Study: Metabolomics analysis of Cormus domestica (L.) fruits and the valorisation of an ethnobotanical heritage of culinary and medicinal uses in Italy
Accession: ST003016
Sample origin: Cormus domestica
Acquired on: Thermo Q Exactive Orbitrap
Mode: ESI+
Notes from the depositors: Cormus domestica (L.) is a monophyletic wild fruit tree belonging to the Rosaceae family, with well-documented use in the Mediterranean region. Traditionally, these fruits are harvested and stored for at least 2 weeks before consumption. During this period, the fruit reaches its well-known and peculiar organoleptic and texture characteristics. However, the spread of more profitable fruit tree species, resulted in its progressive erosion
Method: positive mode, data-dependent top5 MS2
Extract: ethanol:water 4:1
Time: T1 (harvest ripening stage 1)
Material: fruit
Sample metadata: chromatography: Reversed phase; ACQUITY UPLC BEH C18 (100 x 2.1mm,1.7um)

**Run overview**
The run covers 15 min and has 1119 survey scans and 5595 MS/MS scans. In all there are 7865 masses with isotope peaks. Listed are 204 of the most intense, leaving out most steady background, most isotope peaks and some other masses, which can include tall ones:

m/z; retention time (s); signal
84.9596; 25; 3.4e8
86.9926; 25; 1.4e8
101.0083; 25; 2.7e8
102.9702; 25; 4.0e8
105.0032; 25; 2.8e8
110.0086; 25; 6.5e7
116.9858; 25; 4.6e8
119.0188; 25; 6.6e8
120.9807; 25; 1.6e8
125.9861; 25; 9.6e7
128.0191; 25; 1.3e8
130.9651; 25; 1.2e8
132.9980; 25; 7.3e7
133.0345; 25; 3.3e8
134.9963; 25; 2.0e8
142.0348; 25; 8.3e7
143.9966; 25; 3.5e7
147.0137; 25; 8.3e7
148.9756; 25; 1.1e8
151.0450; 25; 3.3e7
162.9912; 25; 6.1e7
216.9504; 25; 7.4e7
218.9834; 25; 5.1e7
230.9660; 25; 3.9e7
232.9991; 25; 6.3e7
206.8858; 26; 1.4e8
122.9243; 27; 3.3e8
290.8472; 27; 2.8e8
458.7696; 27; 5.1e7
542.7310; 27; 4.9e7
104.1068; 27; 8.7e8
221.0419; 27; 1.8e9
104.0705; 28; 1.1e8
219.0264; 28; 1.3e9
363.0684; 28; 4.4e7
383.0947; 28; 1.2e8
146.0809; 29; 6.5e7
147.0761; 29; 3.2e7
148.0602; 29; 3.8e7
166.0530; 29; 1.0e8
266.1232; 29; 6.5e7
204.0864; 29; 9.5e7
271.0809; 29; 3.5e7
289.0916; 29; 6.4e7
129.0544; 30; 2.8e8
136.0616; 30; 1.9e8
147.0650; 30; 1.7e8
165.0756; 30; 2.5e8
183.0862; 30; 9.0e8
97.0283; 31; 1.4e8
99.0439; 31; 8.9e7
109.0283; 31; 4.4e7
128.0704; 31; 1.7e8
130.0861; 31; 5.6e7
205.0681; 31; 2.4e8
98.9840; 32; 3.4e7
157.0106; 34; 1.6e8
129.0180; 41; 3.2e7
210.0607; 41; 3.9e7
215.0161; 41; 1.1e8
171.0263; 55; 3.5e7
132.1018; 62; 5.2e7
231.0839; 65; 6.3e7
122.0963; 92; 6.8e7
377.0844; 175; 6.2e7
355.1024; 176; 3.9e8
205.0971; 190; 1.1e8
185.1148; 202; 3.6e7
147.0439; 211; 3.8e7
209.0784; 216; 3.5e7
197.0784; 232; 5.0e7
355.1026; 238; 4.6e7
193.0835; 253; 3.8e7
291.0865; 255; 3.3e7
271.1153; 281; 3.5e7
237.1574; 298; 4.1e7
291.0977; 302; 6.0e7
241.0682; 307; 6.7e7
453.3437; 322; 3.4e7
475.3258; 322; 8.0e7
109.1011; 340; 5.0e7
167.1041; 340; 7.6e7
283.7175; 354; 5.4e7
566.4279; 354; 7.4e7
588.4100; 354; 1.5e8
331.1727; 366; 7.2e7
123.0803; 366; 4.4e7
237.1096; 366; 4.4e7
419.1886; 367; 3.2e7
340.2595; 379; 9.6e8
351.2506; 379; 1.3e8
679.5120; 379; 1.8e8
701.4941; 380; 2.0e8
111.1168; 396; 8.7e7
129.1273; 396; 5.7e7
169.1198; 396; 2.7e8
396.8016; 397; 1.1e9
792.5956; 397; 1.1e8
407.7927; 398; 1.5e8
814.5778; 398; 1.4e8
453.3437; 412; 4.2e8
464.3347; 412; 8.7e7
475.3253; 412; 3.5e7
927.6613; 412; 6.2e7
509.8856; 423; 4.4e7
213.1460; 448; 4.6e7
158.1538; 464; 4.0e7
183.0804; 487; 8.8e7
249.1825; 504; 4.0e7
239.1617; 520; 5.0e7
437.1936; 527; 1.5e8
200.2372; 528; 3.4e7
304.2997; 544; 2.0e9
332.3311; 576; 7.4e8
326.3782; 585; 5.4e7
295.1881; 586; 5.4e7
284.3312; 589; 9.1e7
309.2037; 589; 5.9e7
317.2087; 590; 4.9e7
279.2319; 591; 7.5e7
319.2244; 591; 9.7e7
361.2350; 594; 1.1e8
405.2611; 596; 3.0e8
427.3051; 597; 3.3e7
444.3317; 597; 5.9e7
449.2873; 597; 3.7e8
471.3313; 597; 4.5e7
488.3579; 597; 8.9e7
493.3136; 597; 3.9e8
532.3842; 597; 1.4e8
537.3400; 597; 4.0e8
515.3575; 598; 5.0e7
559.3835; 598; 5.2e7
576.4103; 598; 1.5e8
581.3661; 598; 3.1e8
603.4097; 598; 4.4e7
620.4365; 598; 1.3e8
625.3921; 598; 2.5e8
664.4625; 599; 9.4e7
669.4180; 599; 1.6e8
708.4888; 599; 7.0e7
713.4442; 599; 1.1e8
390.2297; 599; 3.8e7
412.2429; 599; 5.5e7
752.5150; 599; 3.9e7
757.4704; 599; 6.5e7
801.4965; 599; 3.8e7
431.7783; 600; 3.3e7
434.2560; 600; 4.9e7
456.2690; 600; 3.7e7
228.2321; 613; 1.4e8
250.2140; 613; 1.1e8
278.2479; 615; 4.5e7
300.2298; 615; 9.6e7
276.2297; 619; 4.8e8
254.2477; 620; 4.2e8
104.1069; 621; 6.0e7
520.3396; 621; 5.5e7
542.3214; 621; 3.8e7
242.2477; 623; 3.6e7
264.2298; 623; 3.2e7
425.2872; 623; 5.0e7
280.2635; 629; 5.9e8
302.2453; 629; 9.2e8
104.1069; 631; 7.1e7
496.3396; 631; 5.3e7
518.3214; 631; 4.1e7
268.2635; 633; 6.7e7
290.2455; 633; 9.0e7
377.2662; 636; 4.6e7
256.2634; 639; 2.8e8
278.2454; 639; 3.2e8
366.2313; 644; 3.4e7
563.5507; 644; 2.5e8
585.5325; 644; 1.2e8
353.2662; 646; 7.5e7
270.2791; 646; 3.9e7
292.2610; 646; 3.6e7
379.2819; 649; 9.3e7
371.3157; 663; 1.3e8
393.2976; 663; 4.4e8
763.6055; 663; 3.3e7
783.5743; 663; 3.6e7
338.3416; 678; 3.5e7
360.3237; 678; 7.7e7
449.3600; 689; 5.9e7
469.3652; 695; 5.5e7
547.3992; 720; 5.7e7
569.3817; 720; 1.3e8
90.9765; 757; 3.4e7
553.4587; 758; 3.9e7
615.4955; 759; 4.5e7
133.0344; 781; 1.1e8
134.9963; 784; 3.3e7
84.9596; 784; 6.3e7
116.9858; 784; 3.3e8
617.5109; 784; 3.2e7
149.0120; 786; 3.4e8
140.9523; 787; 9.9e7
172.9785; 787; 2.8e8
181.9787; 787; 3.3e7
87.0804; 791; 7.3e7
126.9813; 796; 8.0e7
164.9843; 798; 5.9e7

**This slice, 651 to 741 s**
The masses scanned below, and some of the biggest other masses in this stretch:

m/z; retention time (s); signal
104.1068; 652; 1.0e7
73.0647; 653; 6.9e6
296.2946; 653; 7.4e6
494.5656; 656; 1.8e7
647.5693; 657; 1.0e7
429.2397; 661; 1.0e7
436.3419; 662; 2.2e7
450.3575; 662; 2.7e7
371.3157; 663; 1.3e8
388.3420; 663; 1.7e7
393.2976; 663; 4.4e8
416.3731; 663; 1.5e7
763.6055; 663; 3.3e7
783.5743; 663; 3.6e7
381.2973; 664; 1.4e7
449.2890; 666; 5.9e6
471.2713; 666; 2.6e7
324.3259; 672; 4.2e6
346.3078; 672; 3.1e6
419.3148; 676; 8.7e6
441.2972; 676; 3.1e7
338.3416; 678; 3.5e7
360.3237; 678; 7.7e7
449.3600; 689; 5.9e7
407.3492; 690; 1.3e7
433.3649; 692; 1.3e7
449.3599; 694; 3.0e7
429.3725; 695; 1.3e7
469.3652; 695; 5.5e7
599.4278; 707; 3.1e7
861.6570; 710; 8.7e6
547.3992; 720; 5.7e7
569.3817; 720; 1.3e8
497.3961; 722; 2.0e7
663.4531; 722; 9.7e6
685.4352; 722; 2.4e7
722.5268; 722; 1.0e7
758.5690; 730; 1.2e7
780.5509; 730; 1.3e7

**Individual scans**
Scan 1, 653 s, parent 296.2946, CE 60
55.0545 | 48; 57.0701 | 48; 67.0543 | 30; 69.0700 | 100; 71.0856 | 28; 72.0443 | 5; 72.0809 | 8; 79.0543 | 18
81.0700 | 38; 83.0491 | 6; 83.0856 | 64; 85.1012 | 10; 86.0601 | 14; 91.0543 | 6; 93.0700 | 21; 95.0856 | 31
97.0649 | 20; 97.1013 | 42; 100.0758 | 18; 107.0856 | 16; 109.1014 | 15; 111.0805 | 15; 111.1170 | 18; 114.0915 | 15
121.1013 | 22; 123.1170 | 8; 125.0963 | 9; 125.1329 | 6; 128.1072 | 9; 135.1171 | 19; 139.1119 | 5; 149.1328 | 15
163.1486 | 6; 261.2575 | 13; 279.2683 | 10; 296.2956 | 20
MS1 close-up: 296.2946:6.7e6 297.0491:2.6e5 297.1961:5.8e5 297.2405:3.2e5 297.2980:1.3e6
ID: Composition C19H38NO+; not identified further. Likely class: Fatty Acyls.
Annotated peaks:
55.0545 C4H7+
57.0701 C4H9+
67.0543 C5H7+
69.0700 C5H9+
71.0856 C5H11+
72.0443 C3H6NO+
72.0809 C4H10N+
79.0543 C6H7+
81.0700 C6H9+
83.0491 C5H7O+
83.0856 C6H11+
85.1012 C6H13+
86.0601 C4H8NO+
91.0543 C7H7+
93.0700 C7H9+
95.0856 C7H11+
97.0649 C6H9O+
97.1013 C7H13+
100.0758 C5H10NO+
107.0856 C8H11+
109.1014 C8H13+
111.0805 C7H11O+
111.1170 C8H15+
114.0915 C6H12NO+
121.1013 C9H13+
123.1170 C9H15+
125.0963 C8H13O+
125.1329 C9H17+
128.1072 C7H14NO+
135.1171 C10H15+
139.1119 C9H15O+
149.1328 C11H17+
261.2575 C19H33+ (loss of H2O + NH3)
279.2683 C19H35O+ (loss of NH3)
296.2956 C19H38NO+ (precursor)

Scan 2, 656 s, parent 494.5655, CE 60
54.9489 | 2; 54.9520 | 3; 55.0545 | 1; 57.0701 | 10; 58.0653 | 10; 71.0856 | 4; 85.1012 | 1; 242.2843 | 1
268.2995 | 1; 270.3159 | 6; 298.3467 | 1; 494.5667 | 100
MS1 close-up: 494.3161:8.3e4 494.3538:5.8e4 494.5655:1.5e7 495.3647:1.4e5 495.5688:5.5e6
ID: Composition C34H72N+; not identified further.
Annotated peaks:
55.0545 C4H7+
57.0701 C4H9+
58.0653 C3H8N+
71.0856 C5H11+
85.1012 C6H13+
242.2843 C16H36N+
268.2995 C18H38N+
270.3159 C18H40N+
298.3467 C20H44N+
494.5667 C34H72N+ (precursor)

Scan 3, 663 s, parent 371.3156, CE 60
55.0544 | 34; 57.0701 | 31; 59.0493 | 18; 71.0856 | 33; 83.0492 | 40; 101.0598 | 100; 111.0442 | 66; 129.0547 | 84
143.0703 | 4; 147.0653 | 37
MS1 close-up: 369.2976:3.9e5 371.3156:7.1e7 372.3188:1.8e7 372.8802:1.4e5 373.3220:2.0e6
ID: Di(2-ethylhexyl) adipate, C22H42O4, [M+H]+, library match (level 2). SMILES CCCCC(CC)COC(=O)CCCCC(=O)OCC(CC)CCCC. Belongs to Lipids and lipid-like molecules / Fatty Acyls.
Annotated peaks:
55.0544 C4H7+
57.0701 C4H9+ (*CCCC)
71.0856 C5H11+
83.0492 C5H7O+
101.0598 C5H9O2+
111.0442 C6H7O2+
129.0547 C6H9O3+
147.0653 C6H11O4+

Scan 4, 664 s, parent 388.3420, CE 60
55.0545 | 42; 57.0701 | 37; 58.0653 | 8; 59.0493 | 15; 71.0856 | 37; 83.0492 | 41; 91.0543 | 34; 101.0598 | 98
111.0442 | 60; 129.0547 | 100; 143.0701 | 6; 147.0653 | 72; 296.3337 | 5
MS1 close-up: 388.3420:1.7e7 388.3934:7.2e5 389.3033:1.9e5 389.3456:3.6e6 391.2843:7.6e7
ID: Elutes with scan 3, and the two masses fit one molecule, C22H42O4, as [M+H]+ there and [M+NH4]+ here. So this ion is probably C22H46NO4+.
Annotated peaks:
55.0545 C4H7+
57.0701 C4H9+
59.0493 C3H7O+
71.0856 C5H11+
83.0492 C5H7O+
91.0543 C7H7+
101.0598 C5H9O2+
111.0442 C6H7O2+
129.0547 C6H9O3+
143.0701 C7H11O3+
147.0653 C6H11O4+

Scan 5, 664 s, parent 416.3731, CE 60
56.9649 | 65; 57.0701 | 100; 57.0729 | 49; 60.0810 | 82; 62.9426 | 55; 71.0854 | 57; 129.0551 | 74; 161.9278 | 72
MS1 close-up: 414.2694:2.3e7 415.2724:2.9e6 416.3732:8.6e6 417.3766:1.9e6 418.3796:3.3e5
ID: Composition C24H50NO4+; not identified further. Likely class: Fatty Acyls.
Annotated peaks:
57.0701 C4H9+
71.0854 C5H11+
129.0551 C6H9O3+

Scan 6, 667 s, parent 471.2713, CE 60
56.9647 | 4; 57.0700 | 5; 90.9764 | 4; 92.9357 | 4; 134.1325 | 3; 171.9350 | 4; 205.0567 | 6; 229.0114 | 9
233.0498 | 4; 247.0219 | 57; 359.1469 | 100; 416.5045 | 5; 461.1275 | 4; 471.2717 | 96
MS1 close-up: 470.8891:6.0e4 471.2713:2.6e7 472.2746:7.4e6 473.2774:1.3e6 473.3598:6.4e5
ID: Likely formula C26H40O6 ([M+Na]+, ion C26H40NaO6+).
Annotated peaks:
57.0700 C4H9+
229.0114 C10H6NaO5+
247.0219 C10H8NaO6+
359.1469 C18H24NaO6+
471.2717 C26H40NaO6+ (precursor)

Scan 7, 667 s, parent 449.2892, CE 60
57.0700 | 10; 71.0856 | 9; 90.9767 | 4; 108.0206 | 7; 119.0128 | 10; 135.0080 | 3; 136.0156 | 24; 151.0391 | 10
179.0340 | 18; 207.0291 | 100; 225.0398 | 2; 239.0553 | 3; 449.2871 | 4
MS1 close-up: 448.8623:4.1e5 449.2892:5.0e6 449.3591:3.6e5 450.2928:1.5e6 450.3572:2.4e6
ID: Elutes with scan 6, and together they fit one molecule, C26H40O6, as [M+Na]+ there and [M+H]+ here. So this ion is probably C26H41O6+.
Annotated peaks:
57.0700 C4H9+
71.0856 C5H11+
136.0156 C7H4O3+•
151.0391 C8H7O3+
179.0340 C9H7O4+
207.0291 C10H7O5+
449.2871 C26H41O6+ (precursor)
Structure candidates for C26H40O6 [M+H]+, most likely first:
CCCCCCCCOC(=O)c1ccc(C(=O)OC)cc1C(=O)OCCCCCCCC (in silico): 0.06
CCCCC(CC)COC(=O)c1ccc(C(=O)OC)cc1C(=O)OCC(CC)CCCC (in silico): 0.05
other: 0.89

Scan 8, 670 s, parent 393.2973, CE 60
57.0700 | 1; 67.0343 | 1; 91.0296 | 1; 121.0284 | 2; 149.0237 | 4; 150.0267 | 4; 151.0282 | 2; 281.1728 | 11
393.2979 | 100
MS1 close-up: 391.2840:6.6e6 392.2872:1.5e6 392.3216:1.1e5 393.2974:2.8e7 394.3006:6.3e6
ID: Appears at about the same time as scan 3, and together they fit one molecule, C22H42O4, as [M+H]+ there and [M+Na]+ here. C22H42O4, seen as [M+Na]+. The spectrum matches Di(2-ethylhexyl) adipate, CCCCC(CC)COC(=O)CCCCC(=O)OCC(CC)CCCC (MSI level 2). Regioisomers cannot be ruled out by MS2.
Annotated peaks:
57.0700 C4H9+ (*CCCC)
281.1728 C14H26NaO4+
393.2979 C22H42NaO4+ (precursor)

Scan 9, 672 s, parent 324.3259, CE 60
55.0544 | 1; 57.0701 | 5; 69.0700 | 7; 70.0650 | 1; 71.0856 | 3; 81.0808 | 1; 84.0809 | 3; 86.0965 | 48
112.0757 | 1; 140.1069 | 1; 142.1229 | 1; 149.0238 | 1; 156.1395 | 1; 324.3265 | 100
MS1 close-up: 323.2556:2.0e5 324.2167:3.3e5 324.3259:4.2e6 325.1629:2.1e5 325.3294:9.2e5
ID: Tentatively 1-piperidin-1-ylhexadecan-1-one, CCCCCCCCCCCCCCCC(=O)N1CCCCC1 or a related isomer (C21H41NO, [M+H]+). Likely class: Piperidines.
Annotated peaks:
57.0701 C4H9+
69.0700 C5H9+
71.0856 C5H11+
84.0809 C5H10N+
86.0965 C5H12N+
324.3265 C21H42NO+ (precursor)

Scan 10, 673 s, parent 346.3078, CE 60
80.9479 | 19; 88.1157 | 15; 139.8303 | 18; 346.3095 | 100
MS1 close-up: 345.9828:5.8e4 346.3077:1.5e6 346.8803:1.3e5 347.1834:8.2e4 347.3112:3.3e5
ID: Composition C21H41NNaO+; not identified further. This ion alone may not settle the call.

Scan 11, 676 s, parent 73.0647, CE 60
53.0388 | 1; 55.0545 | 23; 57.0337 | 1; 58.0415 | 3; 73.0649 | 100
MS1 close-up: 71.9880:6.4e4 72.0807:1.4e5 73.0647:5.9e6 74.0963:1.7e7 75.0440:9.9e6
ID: Likely formula C4H8O ([M+H]+, ion C4H9O+).
Annotated peaks:
55.0545 C4H7+ (loss of H2O)
57.0337 C3H5O+ (loss of CH4)
73.0649 C4H9O+ (precursor)
Structure candidates for C4H8O [M+H]+, most likely first:
Butanone, CCC(C)=O: 0.33
2-methylpropanal, CC(C)C=O: 0.11
other: 0.56

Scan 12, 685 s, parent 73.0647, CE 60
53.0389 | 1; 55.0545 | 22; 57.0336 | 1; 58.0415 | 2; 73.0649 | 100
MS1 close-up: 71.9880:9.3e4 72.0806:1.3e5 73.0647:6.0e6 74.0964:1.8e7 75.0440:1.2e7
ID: Likely formula C4H8O ([M+H]+, ion C4H9O+).
Annotated peaks:
55.0545 C4H7+ (loss of H2O)
57.0336 C3H5O+ (loss of CH4)
73.0649 C4H9O+ (precursor)
Structure candidates for C4H8O [M+H]+, most likely first:
Butanone, CCC(C)=O: 0.33
2-methylpropanal, CC(C)C=O: 0.11
other: 0.56

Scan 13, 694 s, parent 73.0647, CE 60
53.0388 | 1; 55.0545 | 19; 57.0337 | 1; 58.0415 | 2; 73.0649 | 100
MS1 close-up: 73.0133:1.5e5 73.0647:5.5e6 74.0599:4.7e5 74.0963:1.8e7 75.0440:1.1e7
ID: Likely formula C4H8O ([M+H]+, ion C4H9O+). Likely class: Organooxygen compounds.
Annotated peaks:
55.0545 C4H7+ (loss of H2O)
57.0337 C3H5O+ (loss of CH4)
73.0649 C4H9O+ (precursor)
Structure candidates for C4H8O [M+H]+, most likely first:
Butanone, CCC(C)=O: 0.33
2-methylpropanal, CC(C)C=O: 0.11
other: 0.56

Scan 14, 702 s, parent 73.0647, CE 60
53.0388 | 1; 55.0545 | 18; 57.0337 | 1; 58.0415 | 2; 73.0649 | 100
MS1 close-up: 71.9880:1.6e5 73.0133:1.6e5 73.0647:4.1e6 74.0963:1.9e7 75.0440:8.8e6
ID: Likely formula C4H8O ([M+H]+, ion C4H9O+). Likely class: Organooxygen compounds.
Annotated peaks:
55.0545 C4H7+ (loss of H2O)
57.0337 C3H5O+ (loss of CH4)
73.0649 C4H9O+ (precursor)
Structure candidates for C4H8O [M+H]+, most likely first:
Butanone, CCC(C)=O: 0.33
2-methylpropanal, CC(C)C=O: 0.11
other: 0.56

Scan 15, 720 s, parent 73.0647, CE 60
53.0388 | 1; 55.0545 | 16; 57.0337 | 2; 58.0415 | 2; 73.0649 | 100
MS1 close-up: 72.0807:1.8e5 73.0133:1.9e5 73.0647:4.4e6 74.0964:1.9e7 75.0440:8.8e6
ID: Likely formula C4H8O ([M+H]+, ion C4H9O+). Likely class: Organooxygen compounds.
Annotated peaks:
55.0545 C4H7+ (loss of H2O)
57.0337 C3H5O+ (loss of CH4)
73.0649 C4H9O+ (precursor)
Structure candidates for C4H8O [M+H]+, most likely first:
Butanone, CCC(C)=O: 0.33
2-methylpropanal, CC(C)C=O: 0.11
other: 0.56

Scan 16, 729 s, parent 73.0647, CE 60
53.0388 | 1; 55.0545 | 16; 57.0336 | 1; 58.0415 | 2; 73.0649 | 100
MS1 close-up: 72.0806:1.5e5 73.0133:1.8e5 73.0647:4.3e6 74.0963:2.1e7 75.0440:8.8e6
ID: Likely formula C4H8O ([M+H]+, ion C4H9O+). Likely class: Organooxygen compounds.
Annotated peaks:
55.0545 C4H7+ (loss of H2O)
57.0336 C3H5O+ (loss of CH4)
73.0649 C4H9O+ (precursor)
Structure candidates for C4H8O [M+H]+, most likely first:
Butanone, CCC(C)=O: 0.33
2-methylpropanal, CC(C)C=O: 0.11
other: 0.56

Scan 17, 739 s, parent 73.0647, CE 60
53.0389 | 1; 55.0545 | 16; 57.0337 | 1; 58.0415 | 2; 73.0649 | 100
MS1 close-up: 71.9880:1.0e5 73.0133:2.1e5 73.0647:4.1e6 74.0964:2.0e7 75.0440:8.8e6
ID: Likely formula C4H8O ([M+H]+, ion C4H9O+). Likely class: Organooxygen compounds.
Annotated peaks:
55.0545 C4H7+ (loss of H2O)
57.0337 C3H5O+ (loss of CH4)
73.0649 C4H9O+ (precursor)
Structure candidates for C4H8O [M+H]+, most likely first:
Butanone, CCC(C)=O: 0.33
2-methylpropanal, CC(C)C=O: 0.11
other: 0.56

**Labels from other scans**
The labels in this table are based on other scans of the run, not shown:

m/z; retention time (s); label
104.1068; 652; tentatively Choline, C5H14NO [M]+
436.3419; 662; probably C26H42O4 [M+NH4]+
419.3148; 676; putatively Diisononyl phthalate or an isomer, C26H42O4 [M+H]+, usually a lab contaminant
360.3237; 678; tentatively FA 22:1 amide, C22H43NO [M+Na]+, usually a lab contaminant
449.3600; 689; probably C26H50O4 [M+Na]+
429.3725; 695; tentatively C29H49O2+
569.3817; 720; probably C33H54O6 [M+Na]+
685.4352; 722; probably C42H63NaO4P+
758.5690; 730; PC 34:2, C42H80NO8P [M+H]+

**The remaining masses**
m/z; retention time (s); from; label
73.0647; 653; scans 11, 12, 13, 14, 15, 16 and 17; probably C4H8O [M+H]+
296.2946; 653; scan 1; C19H38NO+
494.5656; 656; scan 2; C34H72N+
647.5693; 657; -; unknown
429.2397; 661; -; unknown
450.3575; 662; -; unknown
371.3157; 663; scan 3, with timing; probably [M+H]+ of the molecule that gives 393.2976 (putatively Di(2-ethylhexyl) adipate), usually a lab contaminant
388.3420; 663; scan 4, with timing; probably [M+NH4]+ of the molecule that gives 393.2976 (putatively Di(2-ethylhexyl) adipate), usually a lab contaminant
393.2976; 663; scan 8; putatively Di(2-ethylhexyl) adipate, C22H42O4 [M+Na]+, usually a lab contaminant
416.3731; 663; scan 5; C24H50NO4+
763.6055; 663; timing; probably [2M+Na]+ of the molecule that gives 393.2976 (putatively Di(2-ethylhexyl) adipate), usually a lab contaminant
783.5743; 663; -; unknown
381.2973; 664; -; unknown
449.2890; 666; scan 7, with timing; probably [M+H]+ of the molecule that gives 471.2713 (C26H40O6)
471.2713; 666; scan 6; probably C26H40O6 [M+Na]+
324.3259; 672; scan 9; tentatively 1-piperidin-1-ylhexadecan-1-one or an isomer, C21H41NO [M+H]+
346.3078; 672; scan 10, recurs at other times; probably C21H41NNaO+ (perhaps background, or a peak's tail)
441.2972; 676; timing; probably [M+Na]+ of the molecule that gives 419.3148 (putatively Diisononyl phthalate or an isomer), usually a lab contaminant
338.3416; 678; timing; probably [M+H]+ of the molecule that gives 360.3237 (tentatively FA 22:1 amide), usually a lab contaminant
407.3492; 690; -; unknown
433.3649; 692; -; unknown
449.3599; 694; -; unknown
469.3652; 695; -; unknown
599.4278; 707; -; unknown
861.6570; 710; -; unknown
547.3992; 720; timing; probably [M+H]+ of the molecule that gives 569.3817 (C33H54O6)
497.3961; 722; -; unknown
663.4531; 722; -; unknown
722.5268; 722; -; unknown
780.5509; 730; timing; probably [M+Na]+ of the molecule that gives 758.5690 (PC 34:2)

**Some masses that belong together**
- At 663 s, 4 masses probably come from one molecule, putatively Di(2-ethylhexyl) adipate (C22H42O4), usually a lab contaminant: 393.2976 [M+Na]+, 371.3157 [M+H]+, 388.3420 [M+NH4]+ and 763.6055 [2M+Na]+.
- At 666 s, 2 masses probably come from one molecule, C26H40O6: 471.2713 [M+Na]+ and 449.2890 [M+H]+.
- At 676 s, 2 masses probably come from one molecule, putatively Diisononyl phthalate or an isomer (C26H42O4), usually a lab contaminant: 419.3148 [M+H]+ and 441.2972 [M+Na]+.
- At 678 s, 2 masses probably come from one molecule, tentatively FA 22:1 amide (C22H43NO), usually a lab contaminant: 360.3237 [M+Na]+ and 338.3416 [M+H]+.
- At 720 s, 2 masses probably come from one molecule, C33H54O6: 569.3817 [M+Na]+ and 547.3992 [M+H]+.
- At 730 s, 2 masses probably come from one molecule, PC 34:2 (C42H80NO8P): 758.5690 [M+H]+ and 780.5509 [M+Na]+.